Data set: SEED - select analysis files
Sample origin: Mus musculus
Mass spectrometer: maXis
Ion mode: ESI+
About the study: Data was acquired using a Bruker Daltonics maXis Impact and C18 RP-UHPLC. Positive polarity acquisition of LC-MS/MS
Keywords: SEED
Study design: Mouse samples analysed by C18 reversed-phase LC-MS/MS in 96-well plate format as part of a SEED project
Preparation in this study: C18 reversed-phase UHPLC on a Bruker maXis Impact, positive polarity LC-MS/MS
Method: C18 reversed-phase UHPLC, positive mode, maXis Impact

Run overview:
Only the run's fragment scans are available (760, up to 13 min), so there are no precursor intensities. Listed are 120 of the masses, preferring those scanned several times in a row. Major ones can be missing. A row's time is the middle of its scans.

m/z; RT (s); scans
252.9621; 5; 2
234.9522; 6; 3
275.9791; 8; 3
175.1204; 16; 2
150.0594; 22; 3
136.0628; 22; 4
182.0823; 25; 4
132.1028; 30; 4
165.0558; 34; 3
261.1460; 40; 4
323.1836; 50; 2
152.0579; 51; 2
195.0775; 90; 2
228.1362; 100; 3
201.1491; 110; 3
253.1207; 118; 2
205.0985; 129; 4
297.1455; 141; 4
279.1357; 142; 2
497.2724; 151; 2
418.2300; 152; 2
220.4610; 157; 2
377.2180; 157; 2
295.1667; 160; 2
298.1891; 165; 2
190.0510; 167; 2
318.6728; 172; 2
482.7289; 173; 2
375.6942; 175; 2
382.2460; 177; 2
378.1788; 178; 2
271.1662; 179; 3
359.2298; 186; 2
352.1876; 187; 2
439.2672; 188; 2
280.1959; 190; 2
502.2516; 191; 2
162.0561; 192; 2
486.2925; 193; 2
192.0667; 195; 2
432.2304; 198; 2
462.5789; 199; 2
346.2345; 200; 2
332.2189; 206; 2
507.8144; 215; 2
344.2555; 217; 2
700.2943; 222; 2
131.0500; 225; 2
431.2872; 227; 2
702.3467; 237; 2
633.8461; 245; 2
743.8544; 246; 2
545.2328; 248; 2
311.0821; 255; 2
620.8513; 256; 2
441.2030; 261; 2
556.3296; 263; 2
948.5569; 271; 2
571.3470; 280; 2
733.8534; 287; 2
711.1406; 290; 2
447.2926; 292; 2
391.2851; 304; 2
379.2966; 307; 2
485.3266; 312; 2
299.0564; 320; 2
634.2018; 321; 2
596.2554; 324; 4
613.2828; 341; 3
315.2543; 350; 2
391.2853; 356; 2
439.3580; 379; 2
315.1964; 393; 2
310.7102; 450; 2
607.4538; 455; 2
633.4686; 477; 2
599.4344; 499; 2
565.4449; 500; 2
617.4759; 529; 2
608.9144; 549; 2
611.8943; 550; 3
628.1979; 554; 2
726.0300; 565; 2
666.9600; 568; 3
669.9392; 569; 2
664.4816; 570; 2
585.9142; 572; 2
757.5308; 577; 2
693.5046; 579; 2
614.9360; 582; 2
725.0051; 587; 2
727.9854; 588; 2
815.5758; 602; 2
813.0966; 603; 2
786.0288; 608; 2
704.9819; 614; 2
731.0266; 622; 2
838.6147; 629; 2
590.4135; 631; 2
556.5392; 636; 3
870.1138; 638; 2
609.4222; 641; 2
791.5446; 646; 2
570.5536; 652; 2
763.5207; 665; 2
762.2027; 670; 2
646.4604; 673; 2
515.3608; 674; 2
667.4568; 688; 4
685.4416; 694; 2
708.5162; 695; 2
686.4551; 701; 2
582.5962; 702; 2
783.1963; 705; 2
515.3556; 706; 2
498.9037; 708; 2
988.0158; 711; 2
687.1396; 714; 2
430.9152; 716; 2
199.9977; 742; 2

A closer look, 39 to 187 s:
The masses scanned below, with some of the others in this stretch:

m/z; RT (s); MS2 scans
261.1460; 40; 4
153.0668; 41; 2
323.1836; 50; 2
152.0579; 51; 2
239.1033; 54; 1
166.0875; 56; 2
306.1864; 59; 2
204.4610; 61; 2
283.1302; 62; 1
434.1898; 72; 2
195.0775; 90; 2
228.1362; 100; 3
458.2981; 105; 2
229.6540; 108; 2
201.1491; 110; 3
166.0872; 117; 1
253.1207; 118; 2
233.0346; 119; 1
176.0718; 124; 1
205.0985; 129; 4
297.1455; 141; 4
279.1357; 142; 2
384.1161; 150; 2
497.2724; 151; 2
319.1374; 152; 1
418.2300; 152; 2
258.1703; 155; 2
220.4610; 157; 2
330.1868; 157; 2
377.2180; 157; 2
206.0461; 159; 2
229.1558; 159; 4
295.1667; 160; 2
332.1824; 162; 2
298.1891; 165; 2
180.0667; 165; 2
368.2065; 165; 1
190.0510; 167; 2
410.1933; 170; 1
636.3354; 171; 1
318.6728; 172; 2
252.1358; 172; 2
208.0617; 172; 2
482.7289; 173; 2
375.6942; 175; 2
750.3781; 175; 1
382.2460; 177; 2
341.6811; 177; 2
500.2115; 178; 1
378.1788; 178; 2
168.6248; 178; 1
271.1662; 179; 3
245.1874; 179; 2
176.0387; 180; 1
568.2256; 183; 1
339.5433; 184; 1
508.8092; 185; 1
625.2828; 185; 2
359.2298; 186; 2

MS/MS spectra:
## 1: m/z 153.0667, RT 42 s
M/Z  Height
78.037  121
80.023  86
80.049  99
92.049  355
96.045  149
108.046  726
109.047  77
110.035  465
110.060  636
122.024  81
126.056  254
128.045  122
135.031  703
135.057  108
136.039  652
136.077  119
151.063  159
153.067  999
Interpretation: Tentatively N1-Methyl-2-pyridone-5-carboxamide, Cn1cc(C(N)=O)ccc1=O (C7H8N2O2, [M+H]+). The call may need more than this one scan.
Peaks:
- 153.067: C7H9N2O2+ precursor
- 136.039: C7H6NO2+ loss of NH3
- 126.056: C6H8NO2+ loss of HCN
- 122.024: C6H4NO2+ loss of CH5N
- 110.060: C6H8NO+ loss of HNCO
- 108.046: C6H6NO+ loss of CH3NO
- 96.045: C5H6NO+ loss of C2H3NO
- 92.049: C6H6N+ loss of CH3NO2
- 80.049: C5H6N+ loss of C2H3NO2
Ranked candidates for C7H8N2O2 [M+H]+:
- 61% N1-Methyl-2-pyridone-5-carboxamide, Cn1cc(C(N)=O)ccc1=O
- 39% something else

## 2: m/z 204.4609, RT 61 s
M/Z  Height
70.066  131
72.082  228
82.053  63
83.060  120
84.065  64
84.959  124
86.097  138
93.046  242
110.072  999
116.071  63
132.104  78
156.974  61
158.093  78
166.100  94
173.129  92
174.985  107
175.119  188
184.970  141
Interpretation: No formula scored well. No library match.

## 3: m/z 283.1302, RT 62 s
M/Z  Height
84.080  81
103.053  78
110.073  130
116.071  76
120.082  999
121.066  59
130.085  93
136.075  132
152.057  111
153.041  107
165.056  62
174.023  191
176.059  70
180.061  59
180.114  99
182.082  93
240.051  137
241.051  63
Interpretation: C13H19N2O5+; most likely C13H18N2O5 as [M+H]+. No structure assigned. Likely class: Carboxylic acids and derivatives. This scan alone may not settle the call.
Peaks:
- 182.082: C9H12NO3+ loss of C4H7NO2
- 165.056: C9H9O3+ loss of C4H10N2O2
- 152.057: C4H10NO5+ loss of C9H9N
- 121.066: C8H9O+ loss of C5H10N2O4
- 120.082: C8H10N+ loss of C5H9NO5
- 116.071: C5H10NO2+ loss of C8H9NO3

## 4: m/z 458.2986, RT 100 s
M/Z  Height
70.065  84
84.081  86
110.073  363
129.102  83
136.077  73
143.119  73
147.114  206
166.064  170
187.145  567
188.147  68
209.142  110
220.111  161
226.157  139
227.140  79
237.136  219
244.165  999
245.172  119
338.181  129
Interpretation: C21H40N5O6+; most likely C21H39N5O6 as [M+H]+. No structure assigned. Likely class: Polypeptides.
Peaks:
- 227.140: C11H19N2O3+
- 226.157: C11H20N3O2+
- 220.111: C13H16O3+•
- 209.142: C12H19NO2+•
- 187.145: C9H19N2O2+
- 166.064: C9H10O3+•
- 147.114: C6H15N2O2+
- 143.119: C7H15N2O+
- 136.077: C8H10NO+
- 84.081: C5H10N+
- 70.065: C4H8N+
Ranked candidates for C21H39N5O6 [M+H]+:
- 11% CCC(C)C(NC(=O)C(N)C(C)O)C(=O)N1CCCC1C(=O)NC(CCCCN)C(=O)O (in silico)
- 6% CC(C)CC(NC(=O)C(N)C(C)O)C(=O)N1CCCC1C(=O)NC(CCCCN)C(=O)O (in silico)
- 83% something else

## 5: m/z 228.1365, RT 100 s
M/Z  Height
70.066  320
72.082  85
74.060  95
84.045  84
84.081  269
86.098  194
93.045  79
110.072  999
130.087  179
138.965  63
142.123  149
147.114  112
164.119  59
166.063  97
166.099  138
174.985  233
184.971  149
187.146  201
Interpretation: Small ions: 164.119 C9H14N3+, 93.045 C5H5N2+, 84.081 C5H10N+, 84.045 C4H6NO+, 74.060 C3H8NO+, 72.082 C4H10N+, 70.066 C4H8N+. Commonly read as 84.081 (lysine or pipecolate immonium), 70.066 (proline immonium), though other structures fit. No formula scored well. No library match.

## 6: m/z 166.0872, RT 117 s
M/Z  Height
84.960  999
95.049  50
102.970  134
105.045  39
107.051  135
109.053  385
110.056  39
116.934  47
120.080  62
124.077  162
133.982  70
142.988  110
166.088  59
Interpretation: C9H12NO2+; most likely C9H11NO2 as [M+H]+. No structure assigned. Much of the strong signal is not assigned to this ion.

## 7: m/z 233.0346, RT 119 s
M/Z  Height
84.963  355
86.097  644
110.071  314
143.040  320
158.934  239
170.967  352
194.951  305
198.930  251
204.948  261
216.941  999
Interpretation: Likely inorganic or metal-containing ion.

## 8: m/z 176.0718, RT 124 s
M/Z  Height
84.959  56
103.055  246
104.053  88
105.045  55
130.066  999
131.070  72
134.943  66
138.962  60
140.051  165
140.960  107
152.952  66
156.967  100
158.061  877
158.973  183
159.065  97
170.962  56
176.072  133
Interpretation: C10H10NO2+; most likely C10H9NO2 as [M+H]+. No structure assigned. Likely class: Quinolines and derivatives. This scan alone may not settle the call.
Peaks:
- 176.072: C10H10NO2+ precursor
- 158.061: C10H8NO+ loss of H2O
- 140.051: C10H6N+ loss of 2 H2O
- 130.066: C9H8N+ loss of CH2O2
- 103.055: C8H7+ loss of C2H3NO2
Ranked candidates for C10H9NO2 [M+H]+:
- 15% 4-hydroxy-3-methyl-1H-quinolin-2-one, Cc1c(O)c2ccccc2[nH]c1=O
- 85% something else

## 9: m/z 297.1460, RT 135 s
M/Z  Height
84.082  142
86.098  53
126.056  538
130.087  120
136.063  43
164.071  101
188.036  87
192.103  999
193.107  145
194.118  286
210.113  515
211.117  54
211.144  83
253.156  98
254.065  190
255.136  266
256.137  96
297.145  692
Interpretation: C14H21N2O5+; most likely C14H20N2O5 as [M+H]+. No structure assigned. Likely class: Carboxylic acids and derivatives.
Peaks:
- 297.145: C14H21N2O5+ precursor
- 255.136: C12H19N2O4+ loss of C2H2O
- 253.156: C13H21N2O3+ loss of CO2
- 210.113: C11H16NO3+ loss of C3H5NO2
- 194.118: C11H16NO2+ loss of C3H5NO3
- 192.103: C11H14NO2+ loss of C3H7NO3
- 164.071: C9H10NO2+ loss of C5H11NO3
- 130.087: C6H12NO2+ loss of C8H9NO3
- 126.056: C6H8NO2+ loss of C8H13NO3
- 86.098: C5H12N+
- 84.082: C5H10N+
Ranked candidates for C14H20N2O5 [M+H]+:
- 13% CC(=O)NC(CCCCn1cc(O)c(=O)cc1C)C(=O)O (in silico)
- 4% CC(=O)NC(CCCCn1ccc(=O)c(O)c1C)C(=O)O (in silico)
- 3% CC(=O)NC(CCCCn1c(C)cc(O)cc1=O)C(=O)O (in silico)
- 80% something else

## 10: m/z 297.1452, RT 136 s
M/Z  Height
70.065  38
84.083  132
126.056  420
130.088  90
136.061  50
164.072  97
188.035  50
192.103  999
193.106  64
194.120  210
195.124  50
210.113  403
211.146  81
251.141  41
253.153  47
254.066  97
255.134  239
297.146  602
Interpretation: C14H21N2O5+; most likely C14H20N2O5 as [M+H]+. No structure assigned. Likely class: Carboxylic acids and derivatives.
Peaks:
- 297.146: C14H21N2O5+ precursor
- 255.134: C12H19N2O4+ loss of C2H2O
- 251.141: C13H19N2O3+ loss of CH2O2
- 211.146: C11H19N2O2+ loss of C3H2O3
- 210.113: C11H16NO3+ loss of C3H5NO2
- 194.120: C11H16NO2+ loss of C3H5NO3
- 192.103: C11H14NO2+ loss of C3H7NO3
- 164.072: C9H10NO2+ loss of C5H11NO3
- 136.061: C4H10NO4+ loss of C10H11NO
- 130.088: C6H12NO2+ loss of C8H9NO3
- 126.056: C6H8NO2+ loss of C8H13NO3
Ranked candidates for C14H20N2O5 [M+H]+:
- 7% CC(=O)NC(CCCCn1cc(O)c(=O)cc1C)C(=O)O (in silico)
- 5% CC(=O)NC(CCCCn1ccc(=O)c(O)c1C)C(=O)O (in silico)
- 4% CC(=O)NC(CCCCNCC(=O)c1ccco1)C(=O)O (in silico)
- 84% something else

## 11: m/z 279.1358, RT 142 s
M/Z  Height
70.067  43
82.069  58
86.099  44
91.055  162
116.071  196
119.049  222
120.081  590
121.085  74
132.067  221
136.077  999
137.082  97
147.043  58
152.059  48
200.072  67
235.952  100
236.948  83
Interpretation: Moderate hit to tyrosyl-proline, NC(Cc1ccc(O)cc1)C(=O)N1CCCC1C(=O)O; C14H18N2O4 as [M+H]+. The formula is firmer than the structure. (Organic acids and derivatives / Carboxylic acids and derivatives).
Peaks:
- 136.077: C8H10NO+ loss of C6H9NO3
- 132.067: C5H10NO3+ loss of C9H9NO
- 120.081: C8H10N+ loss of C6H9NO4
- 119.049: C8H7O+ loss of C6H12N2O3
- 116.071: C5H10NO2+ loss of C9H9NO2
- 91.055: C7H7+ loss of C7H12N2O4

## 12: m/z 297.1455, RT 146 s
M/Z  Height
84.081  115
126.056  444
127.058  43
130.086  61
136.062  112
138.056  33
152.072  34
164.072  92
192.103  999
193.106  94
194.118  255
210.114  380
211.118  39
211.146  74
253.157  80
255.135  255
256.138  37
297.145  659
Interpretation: C14H21N2O5+; most likely C14H20N2O5 as [M+H]+. No structure assigned. Likely class: Carboxylic acids and derivatives.
Peaks:
- 297.145: C14H21N2O5+ precursor
- 255.135: C12H19N2O4+ loss of C2H2O
- 253.157: C13H21N2O3+ loss of CO2
- 211.146: C11H19N2O2+ loss of C3H2O3
- 210.114: C11H16NO3+ loss of C3H5NO2
- 194.118: C11H16NO2+ loss of C3H5NO3
- 192.103: C11H14NO2+ loss of C3H7NO3
- 164.072: C9H10NO2+ loss of C5H11NO3
- 126.056: C6H8NO2+ loss of C8H13NO3
- 84.081: C5H10N+
Ranked candidates for C14H20N2O5 [M+H]+:
- 13% CC(=O)NC(CCCCn1cc(O)c(=O)cc1C)C(=O)O (in silico)
- 4% CC(=O)NC(CCCCn1ccc(=O)c(O)c1C)C(=O)O (in silico)
- 3% CC(=O)NC(CCCCn1c(C)cc(O)cc1=O)C(=O)O (in silico)
- 80% something else

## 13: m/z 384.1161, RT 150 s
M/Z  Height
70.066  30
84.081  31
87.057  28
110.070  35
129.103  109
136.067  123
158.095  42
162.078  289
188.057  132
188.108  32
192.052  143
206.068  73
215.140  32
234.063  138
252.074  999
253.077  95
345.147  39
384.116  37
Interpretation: Tentative: S-N6-succinyladenosine (C14H17N5O8, [M+H]+), O=C(O)CC(Nc1ncnc2c1ncn2C1OC(CO)C(O)C1O)C(=O)O, or a close isomer. Class: Purine nucleosides.
Peaks:
- 384.116: C14H18N5O8+ precursor
- 252.074: C9H10N5O4+ loss of C5H8O4
- 162.078: C7H8N5+

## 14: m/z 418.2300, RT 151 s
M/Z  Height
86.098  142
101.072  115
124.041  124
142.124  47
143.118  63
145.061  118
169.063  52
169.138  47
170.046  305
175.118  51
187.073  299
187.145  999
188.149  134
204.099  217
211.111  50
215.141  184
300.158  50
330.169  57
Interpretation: C17H32N5O7+; most likely C17H31N5O7 as [M+H]+. No structure assigned. Likely class: Polypeptides.
Peaks:
- 300.158: C13H22N3O5+ loss of C4H10N2O2
- 215.141: C10H19N2O3+
- 204.099: C7H14N3O4+
- 187.145: C9H19N2O2+
- 187.073: C7H11N2O4+
- 170.046: C7H8NO4+
- 169.063: C7H9N2O3+
- 145.061: C5H9N2O3+
- 143.118: C7H15N2O+
- 142.124: C8H16NO+
- 124.041: C6H6NO2+
- 101.072: C4H9N2O+
- 86.098: C5H12N+
Ranked candidates for C17H31N5O7 [M+H]+:
- 4% CCC(C)C(NC(=O)C(N)C(C)O)C(=O)NC(CC(N)=O)C(=O)NC(C)C(=O)O (in silico)
- 4% CC(C)CC(NC(=O)C(N)C(C)O)C(=O)NC(CC(N)=O)C(=O)NC(C)C(=O)O (in silico)
- 3% CC(C)CC(N)C(=O)NC(C(=O)NC(CC(N)=O)C(=O)NC(C)C(=O)O)C(C)O (in silico)
- 89% something else

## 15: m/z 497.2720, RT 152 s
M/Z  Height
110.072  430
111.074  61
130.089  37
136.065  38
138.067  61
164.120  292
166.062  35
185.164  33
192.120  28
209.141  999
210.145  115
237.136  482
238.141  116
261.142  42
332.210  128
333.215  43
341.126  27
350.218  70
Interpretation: C22H37N6O7+; most likely C22H36N6O7 as [M+H]+. No structure assigned. Likely class: Polypeptides.
Peaks:
- 261.142: C18H17N2+
- 209.141: C10H17N4O+
- 164.120: C9H14N3+
- 138.067: C6H8N3O+
- 110.072: C5H8N3+
Ranked candidates for C22H36N6O7 [M+H]+:
- 6% CC(C)CC(NC(=O)C(NC(=O)C(N)Cc1cnc[nH]1)C(C)C)C(=O)NC(CCC(=O)O)C(=O)O (in silico)
- 4% CCC(C)C(NC(=O)C(NC(=O)C(N)Cc1cnc[nH]1)C(C)C)C(=O)NC(CCC(=O)O)C(=O)O (in silico)
- 90% something else

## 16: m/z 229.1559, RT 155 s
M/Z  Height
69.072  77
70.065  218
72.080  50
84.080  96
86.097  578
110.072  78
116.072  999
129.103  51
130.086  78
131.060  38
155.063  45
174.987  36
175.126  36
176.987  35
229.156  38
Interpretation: Composition C11H21N2O3+; not identified further. Likely class: Carboxylic acids and derivatives. Possibly formed in the source.
Peaks:
- 229.156: C11H21N2O3+ precursor
- 130.086: C6H12NO2+ loss of C5H9NO
- 129.103: C6H13N2O+ loss of C5H8O2
- 116.072: C5H10NO2+ loss of C6H11NO
- 86.097: C5H12N+ loss of C6H9NO3
- 84.080: C5H10N+ loss of C6H11NO3
- 72.080: C4H10N+ loss of C7H11NO3
- 70.065: C4H8N+ loss of C7H13NO3

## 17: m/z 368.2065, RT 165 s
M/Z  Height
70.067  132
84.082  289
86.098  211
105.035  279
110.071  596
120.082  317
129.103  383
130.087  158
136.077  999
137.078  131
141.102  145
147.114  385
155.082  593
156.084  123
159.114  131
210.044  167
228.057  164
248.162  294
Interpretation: Small ions: 147.114 C6H15N2O2+, 136.077 C8H10NO+, 130.087 C6H12NO2+, 129.103 C6H13N2O+, 120.082 C8H10N+, 110.071 C5H8N3+, 84.082 C5H10N+, 70.067 C4H8N+. Commonly read as 136.077 (tyrosine immonium), 120.082 (phenylalanine immonium), 110.071 (histidine immonium), though other structures fit. No formula scored well. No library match.

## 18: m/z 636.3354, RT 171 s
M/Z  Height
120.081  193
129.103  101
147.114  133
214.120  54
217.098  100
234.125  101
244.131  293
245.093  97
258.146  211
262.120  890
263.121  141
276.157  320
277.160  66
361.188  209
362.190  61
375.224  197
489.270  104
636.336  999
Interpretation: Tentative composition C29H46N7O9+.
Peaks:
- 636.336: C29H46N7O9+ precursor
- 489.270: C20H37N6O8+ loss of C9H9NO
- 262.120: C13H16N3O3+
- 245.093: C13H13N2O3+
- 234.125: C12H16N3O2+
- 217.098: C12H13N2O2+
- 214.120: C9H16N3O3+
- 147.114: C6H15N2O2+
- 129.103: C6H13N2O+
- 120.081: C8H10N+
Ranked candidates for C29H45N7O9 [M+H]+:
- 40% CC(C)C(NC(=O)C(CC(N)=O)NC(=O)C(N)Cc1ccccc1)C(=O)NC(CCC(=O)O)C(=O)NC(CCCCN)C(=O)O
- 60% something else

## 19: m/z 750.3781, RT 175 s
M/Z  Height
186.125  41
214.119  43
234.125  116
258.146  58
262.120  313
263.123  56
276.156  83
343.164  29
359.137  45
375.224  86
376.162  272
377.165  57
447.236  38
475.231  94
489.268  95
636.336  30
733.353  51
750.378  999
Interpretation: Mass differences fit NH3 to 733.353. No formula scored well. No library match.

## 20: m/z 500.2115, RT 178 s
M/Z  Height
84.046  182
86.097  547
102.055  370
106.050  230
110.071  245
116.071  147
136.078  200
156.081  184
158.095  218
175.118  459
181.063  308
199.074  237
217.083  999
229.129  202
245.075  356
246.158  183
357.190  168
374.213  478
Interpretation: Small ions: 116.071 C5H10NO2+, 106.050 C3H8NO3+, 102.055 C4H8NO2+, 86.097 C5H12N+, 84.046 C4H6NO+. Commonly read as 86.097 (leucine or isoleucine immonium), 84.046 (glutamate or glutamine fragment), though other structures fit. No formula scored well. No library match.

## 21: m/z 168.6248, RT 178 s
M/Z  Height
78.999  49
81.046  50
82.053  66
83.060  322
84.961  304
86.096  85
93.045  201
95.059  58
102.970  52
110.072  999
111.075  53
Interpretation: No formula scored well. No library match.

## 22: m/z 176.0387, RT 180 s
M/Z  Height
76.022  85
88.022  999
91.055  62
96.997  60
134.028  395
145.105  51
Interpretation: C6H10NO3S+; most likely C6H9NO3S as [M+H]+. No structure assigned. Likely class: Carboxylic acids and derivatives.
Peaks:
- 134.028: C4H8NO2S+ loss of C2H2O
- 88.022: C3H6NS+ loss of C3H4O3
- 76.022: C2H6NS+ loss of C4H4O3
Ranked candidates for C6H9NO3S [M+H]+:
- 18% CC(=O)N1CSCC1C(=O)O
- 11% N-Acetyl-thiaproline, CC(=O)N1CCSC1C(=O)O
- 71% something else

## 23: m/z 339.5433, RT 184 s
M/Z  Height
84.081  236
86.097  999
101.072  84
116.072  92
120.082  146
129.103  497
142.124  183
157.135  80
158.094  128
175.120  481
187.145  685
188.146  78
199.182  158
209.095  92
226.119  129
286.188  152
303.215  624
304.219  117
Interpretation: Small ions: 120.082 C8H10N+, 116.072 C5H10NO2+, 101.072 C4H9N2O+, 86.097 C5H12N+, 84.081 C5H10N+. Commonly read as 86.097 (leucine or isoleucine immonium), 84.081 (lysine or pipecolate immonium), though other structures fit. No formula scored well. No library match.

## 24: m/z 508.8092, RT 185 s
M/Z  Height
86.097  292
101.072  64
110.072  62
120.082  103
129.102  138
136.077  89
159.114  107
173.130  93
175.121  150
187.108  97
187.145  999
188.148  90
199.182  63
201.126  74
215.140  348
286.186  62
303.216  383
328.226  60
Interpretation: Small ions: 136.077 C8H10NO+, 120.082 C8H10N+, 101.072 C4H9N2O+, 86.097 C5H12N+. Commonly read as 86.097 (leucine or isoleucine immonium), though other structures fit. No formula scored well. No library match.

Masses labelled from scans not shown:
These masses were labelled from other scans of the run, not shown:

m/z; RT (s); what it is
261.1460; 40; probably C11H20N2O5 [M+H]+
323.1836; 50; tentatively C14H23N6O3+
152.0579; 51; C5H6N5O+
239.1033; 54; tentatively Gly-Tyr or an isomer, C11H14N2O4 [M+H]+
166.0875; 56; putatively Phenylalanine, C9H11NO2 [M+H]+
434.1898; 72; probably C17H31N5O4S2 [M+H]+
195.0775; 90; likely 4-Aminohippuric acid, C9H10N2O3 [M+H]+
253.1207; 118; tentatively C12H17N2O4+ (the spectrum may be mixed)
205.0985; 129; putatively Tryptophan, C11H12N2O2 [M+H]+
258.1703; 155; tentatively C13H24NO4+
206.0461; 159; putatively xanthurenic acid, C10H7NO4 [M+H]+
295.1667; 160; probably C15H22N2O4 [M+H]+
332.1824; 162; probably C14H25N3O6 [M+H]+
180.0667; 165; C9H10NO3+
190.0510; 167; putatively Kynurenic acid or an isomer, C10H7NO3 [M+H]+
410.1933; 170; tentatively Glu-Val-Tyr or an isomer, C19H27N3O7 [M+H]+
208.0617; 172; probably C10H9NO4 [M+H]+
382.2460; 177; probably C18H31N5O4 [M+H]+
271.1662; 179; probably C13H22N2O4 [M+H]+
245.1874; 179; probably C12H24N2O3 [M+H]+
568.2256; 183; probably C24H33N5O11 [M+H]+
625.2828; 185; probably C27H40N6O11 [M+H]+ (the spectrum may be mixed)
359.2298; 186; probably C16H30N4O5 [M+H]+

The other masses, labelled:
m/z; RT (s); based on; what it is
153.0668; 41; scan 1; tentatively N1-Methyl-2-pyridone-5-carboxamide, C7H8N2O2 [M+H]+
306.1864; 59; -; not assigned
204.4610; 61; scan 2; not assigned
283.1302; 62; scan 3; probably C13H18N2O5 [M+H]+
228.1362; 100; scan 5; not assigned
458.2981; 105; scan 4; probably C21H39N5O6 [M+H]+
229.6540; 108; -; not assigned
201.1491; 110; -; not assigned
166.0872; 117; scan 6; probably C9H11NO2 [M+H]+ (the spectrum may be mixed)
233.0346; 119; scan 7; probably an inorganic or metal-containing ion
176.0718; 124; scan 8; probably C10H9NO2 [M+H]+
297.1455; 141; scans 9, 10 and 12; probably C14H20N2O5 [M+H]+
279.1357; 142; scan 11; tentatively tyrosyl-proline or an isomer, C14H18N2O4 [M+H]+
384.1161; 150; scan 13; tentatively S-N6-succinyladenosine or an isomer, C14H17N5O8 [M+H]+
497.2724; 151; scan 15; probably C22H36N6O7 [M+H]+
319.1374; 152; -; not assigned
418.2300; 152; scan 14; probably C17H31N5O7 [M+H]+
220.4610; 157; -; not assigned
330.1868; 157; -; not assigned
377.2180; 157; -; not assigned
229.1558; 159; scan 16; C11H21N2O3+
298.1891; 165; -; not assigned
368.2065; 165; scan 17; not assigned
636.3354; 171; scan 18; tentatively C29H46N7O9+
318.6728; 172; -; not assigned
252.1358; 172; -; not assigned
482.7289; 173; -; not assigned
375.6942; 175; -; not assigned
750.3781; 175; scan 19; not assigned
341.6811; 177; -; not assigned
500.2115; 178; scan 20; not assigned
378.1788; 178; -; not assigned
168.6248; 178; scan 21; not assigned
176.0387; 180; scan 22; probably C6H9NO3S [M+H]+
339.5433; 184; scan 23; not assigned
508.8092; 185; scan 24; not assigned